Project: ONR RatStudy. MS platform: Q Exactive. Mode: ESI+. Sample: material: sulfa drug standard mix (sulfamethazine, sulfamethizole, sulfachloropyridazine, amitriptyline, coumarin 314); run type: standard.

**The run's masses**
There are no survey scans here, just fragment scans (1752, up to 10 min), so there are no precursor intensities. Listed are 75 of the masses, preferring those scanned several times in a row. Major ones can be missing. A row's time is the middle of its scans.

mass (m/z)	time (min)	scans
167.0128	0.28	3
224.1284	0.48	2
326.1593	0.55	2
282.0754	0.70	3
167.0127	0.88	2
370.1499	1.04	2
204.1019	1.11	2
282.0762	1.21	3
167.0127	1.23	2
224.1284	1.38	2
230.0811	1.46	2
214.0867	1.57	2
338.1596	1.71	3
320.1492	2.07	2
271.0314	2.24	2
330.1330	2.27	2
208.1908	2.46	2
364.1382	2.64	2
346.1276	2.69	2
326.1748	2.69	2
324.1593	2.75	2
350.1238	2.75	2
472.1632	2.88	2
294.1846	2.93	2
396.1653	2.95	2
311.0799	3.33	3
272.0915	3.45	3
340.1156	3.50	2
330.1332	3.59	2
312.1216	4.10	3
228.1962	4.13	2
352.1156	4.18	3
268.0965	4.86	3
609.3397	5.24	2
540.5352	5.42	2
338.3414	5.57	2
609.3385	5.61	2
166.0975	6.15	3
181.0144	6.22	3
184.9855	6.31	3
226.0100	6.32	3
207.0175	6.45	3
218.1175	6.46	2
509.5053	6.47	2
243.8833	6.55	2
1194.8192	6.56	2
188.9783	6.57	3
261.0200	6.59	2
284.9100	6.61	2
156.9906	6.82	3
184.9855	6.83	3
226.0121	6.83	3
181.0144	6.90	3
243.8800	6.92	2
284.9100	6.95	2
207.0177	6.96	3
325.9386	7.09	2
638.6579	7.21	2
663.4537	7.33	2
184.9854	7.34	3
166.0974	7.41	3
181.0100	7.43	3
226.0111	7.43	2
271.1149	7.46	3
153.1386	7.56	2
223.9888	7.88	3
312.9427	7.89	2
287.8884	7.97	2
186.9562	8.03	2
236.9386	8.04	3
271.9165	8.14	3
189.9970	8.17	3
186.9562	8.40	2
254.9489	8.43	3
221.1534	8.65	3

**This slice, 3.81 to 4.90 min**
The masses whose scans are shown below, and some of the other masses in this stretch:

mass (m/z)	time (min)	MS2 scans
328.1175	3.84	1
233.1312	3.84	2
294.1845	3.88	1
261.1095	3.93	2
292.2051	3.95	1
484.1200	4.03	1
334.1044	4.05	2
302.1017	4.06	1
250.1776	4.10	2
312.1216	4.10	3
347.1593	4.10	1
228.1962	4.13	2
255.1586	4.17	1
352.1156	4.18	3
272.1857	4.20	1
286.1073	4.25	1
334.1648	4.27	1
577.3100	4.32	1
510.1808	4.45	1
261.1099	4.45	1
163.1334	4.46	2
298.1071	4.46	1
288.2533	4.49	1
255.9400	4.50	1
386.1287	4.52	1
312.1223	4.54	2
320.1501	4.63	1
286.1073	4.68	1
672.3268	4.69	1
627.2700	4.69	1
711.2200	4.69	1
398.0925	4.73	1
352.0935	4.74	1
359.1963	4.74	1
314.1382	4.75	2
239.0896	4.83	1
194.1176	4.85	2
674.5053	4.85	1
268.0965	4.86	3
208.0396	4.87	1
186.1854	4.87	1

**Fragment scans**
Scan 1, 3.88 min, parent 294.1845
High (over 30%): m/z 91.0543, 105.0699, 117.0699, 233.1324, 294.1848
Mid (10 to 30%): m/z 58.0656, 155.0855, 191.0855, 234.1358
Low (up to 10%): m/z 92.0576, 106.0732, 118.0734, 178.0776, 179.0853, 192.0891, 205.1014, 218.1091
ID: Likely Amitriptylinoxide, C[N+](C)([O-])CCC=C1c2ccccc2CCc2ccccc21 (C20H23NO, [M+H]+).
Structure candidates for C20H23NO [M+H]+, most likely first:
  Amitriptylinoxide, C[N+](C)([O-])CCC=C1c2ccccc2CCc2ccccc21 0.83
  none of these 0.17
Peak assignments:
  58.0656 C3H8N+ dimethyliminium
  91.0543 C7H7+ benzyl/tropylium
  105.0699 C8H9+
  117.0699 C9H9+
  155.0855 C12H11+
  179.0853 C14H11+
  191.0855 C15H11+
  205.1014 C16H13+ (*C=C1c2ccccc2CCc2ccccc21)
  233.1324 C18H17+ (*CCC=C1c2ccccc2CCc2ccccc21)
  294.1848 precursor

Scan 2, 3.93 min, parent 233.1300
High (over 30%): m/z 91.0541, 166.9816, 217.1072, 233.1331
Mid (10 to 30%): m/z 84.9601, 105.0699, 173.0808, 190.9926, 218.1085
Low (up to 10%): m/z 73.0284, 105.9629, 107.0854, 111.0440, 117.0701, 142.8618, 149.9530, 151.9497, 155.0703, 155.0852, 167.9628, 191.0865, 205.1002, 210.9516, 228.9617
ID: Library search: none. Formula: undetermined. Small ions: 155.0852 C12H11+, 117.0701 C9H9+, 105.0699 C8H9+, 91.0541 C7H7+.

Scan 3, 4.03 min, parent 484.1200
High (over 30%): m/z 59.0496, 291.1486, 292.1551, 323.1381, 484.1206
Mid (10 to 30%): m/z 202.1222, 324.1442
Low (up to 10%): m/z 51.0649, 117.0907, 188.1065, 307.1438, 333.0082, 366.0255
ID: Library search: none. Ranked ion formulas (unconfirmed): C22H23NNaO10+ 0.14. Small ions: 59.0496 C3H7O+.

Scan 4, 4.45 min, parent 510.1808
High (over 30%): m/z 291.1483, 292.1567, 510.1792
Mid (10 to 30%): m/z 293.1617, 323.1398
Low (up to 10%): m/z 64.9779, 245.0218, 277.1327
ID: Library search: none. Ranked ion formulas (unconfirmed): C31H29NO4P+ 0.50. If right, neutral C31H28NO4P, [M+H]+.

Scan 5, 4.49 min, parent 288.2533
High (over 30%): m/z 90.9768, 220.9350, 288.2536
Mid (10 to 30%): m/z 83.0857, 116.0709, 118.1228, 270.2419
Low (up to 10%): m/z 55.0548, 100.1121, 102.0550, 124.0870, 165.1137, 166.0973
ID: C16H34NO3+; most likely C16H33NO3 as [M+H]+. No structure assigned. Much of the strong signal is not assigned to this ion.

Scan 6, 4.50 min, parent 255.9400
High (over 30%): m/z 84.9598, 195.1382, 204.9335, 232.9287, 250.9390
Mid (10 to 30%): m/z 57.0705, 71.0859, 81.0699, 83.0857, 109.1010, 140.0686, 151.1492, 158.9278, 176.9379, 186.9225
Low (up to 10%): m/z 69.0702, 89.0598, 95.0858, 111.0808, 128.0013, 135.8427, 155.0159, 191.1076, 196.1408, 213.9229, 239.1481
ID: Likely inorganic or metal-containing ion.

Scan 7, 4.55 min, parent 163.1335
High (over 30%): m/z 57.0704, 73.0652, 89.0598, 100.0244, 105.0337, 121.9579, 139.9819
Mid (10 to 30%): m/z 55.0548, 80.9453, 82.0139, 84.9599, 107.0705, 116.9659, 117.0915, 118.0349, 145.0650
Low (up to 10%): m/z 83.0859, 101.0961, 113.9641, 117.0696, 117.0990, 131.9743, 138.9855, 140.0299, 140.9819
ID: Tentatively Diethylene glycol diethyl ether, CCOCCOCCOCC (C8H18O3, [M+H]+).

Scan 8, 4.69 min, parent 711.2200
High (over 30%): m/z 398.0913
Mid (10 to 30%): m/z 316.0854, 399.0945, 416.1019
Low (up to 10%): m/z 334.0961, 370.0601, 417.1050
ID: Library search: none. Ranked ion formulas (unconfirmed): C26H39N4O19+ 0.12.

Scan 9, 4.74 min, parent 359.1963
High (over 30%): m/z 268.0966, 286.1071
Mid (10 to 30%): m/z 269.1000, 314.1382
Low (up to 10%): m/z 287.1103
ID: Tentative composition C20H27N2O4+. Much of the strong signal is not assigned to this ion.

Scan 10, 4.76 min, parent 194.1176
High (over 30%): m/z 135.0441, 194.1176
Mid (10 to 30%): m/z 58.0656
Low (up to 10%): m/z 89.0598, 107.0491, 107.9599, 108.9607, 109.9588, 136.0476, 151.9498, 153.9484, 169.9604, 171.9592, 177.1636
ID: C11H16NO2+; most likely C11H15NO2 as [M+H]+. No structure assigned. Class: Benzene and substituted derivatives.
Peak assignments:
  58.0656 C3H8N+
  107.0491 C7H7O+ (C4H9NO lost)
  135.0441 C8H7O2+ (C3H9N lost)
  194.1176 precursor

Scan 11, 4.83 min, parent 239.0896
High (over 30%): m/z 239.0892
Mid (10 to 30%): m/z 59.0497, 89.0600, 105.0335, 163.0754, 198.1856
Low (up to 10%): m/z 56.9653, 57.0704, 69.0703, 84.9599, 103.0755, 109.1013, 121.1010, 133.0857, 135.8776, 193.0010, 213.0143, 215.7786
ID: Tentatively Lactone G (AA-DEG), O=C1CCCCC(=O)OCCOCCO1 (C10H16O5, [M+Na]+). This ion alone may not settle the call.
Peak assignments:
  57.0704 C4H9+
  59.0497 C3H7O+
  69.0703 C5H9+
  89.0600 C4H9O2+
  103.0755 C5H11O2+
  105.0335 C7H5O+
  109.1013 C8H13+
  121.1010 C9H13+
  133.0857 C6H13O3+
  163.0754 C10H11O2+
  239.0892 precursor

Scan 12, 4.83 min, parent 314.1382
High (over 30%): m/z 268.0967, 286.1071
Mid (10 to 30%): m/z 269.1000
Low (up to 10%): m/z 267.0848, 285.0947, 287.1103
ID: Tentatively Coumarin 314, CCOC(=O)c1cc2cc3c4c(c2oc1=O)CCCN4CCC3 (C18H19NO4, [M+H]+). Class: Coumarins and derivatives.
Structure candidates for C18H19NO4 [M+H]+, most likely first:
  Coumarin 314, CCOC(=O)c1cc2cc3c4c(c2oc1=O)CCCN4CCC3 0.52
  none of these 0.48
Peak assignments:
  268.0967 C16H14NO3+ (C2H6O lost)
  286.1071 C16H16NO4+ (C2H4 lost)

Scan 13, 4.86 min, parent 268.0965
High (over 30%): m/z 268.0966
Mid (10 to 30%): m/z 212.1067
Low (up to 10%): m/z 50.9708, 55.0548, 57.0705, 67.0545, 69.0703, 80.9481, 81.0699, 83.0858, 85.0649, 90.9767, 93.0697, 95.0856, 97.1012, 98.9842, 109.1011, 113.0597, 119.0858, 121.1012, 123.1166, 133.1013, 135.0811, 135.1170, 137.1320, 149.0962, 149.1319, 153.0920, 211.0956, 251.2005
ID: The ion is C16H14NO3+. A better scan would help confirm this.

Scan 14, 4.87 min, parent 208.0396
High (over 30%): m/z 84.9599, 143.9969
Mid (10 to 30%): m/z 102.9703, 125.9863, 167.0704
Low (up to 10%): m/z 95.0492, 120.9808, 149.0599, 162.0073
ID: Likely inorganic or metal-containing ion.

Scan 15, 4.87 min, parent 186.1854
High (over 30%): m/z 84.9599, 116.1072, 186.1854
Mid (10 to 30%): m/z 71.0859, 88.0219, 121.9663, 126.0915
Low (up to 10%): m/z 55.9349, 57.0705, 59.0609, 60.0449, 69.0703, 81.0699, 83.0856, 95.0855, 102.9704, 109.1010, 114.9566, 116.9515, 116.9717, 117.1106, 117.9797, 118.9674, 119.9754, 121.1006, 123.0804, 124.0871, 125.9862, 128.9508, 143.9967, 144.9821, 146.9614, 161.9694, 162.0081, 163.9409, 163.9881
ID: C11H24NO+; most likely C11H23NO as [M+H]+. No structure assigned.

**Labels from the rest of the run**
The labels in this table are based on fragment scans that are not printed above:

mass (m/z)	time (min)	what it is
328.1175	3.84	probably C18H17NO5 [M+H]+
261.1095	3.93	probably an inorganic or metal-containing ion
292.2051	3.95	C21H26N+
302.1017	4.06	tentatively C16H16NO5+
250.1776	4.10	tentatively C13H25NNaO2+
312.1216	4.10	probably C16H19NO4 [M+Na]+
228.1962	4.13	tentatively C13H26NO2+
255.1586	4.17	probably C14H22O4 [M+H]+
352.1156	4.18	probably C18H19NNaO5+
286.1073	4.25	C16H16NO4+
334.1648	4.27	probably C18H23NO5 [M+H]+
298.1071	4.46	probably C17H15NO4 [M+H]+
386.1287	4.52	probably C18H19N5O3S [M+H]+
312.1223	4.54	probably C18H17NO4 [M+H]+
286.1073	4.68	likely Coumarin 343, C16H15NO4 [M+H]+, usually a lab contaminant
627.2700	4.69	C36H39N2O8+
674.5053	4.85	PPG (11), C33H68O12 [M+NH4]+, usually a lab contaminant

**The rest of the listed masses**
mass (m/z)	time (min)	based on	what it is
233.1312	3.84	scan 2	unknown
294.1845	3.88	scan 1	likely Amitriptylinoxide, C20H23NO [M+H]+
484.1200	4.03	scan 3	unknown
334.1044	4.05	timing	probably [M+2Na-H]+ of the molecule that gives 312.1216 (C16H19NO4)
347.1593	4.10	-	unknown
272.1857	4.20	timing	probably [M+NH4]+ of the molecule that gives 255.1586 (C14H22O4)
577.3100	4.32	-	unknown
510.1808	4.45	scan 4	unknown
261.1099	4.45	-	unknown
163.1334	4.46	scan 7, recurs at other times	tentatively Diethylene glycol diethyl ether, C8H18O3 [M+H]+, usually a lab contaminant (perhaps background, or a peak's tail)
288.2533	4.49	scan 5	probably C16H33NO3 [M+H]+ (the spectrum may be mixed)
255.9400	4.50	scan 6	probably an inorganic or metal-containing ion
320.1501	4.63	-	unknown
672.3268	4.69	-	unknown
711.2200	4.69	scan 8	unknown
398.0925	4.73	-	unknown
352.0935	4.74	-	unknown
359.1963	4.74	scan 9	tentatively C20H27N2O4+ (the spectrum may be mixed)
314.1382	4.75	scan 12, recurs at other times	tentatively Coumarin 314, C18H19NO4 [M+H]+, usually a lab contaminant (perhaps background, or a peak's tail)
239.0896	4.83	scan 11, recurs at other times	tentatively Lactone G (AA-DEG), C10H16O5 [M+Na]+, usually a lab contaminant (perhaps background, or a peak's tail)
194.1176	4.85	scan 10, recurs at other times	probably C11H15NO2 [M+H]+ (perhaps background, or a peak's tail)
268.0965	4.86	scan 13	probably C16H14NO3+
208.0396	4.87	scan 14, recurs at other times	probably an inorganic or metal-containing ion (perhaps background, or a peak's tail)
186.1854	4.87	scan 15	probably C11H23NO [M+H]+

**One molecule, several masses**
- At 4.10 min, 2 masses probably come from one molecule, C16H19NO4: 312.1216 [M+Na]+ and 334.1044 [M+2Na-H]+.
- At 4.17 min, 2 masses probably come from one molecule, C14H22O4: 255.1586 [M+H]+ and 272.1857 [M+NH4]+.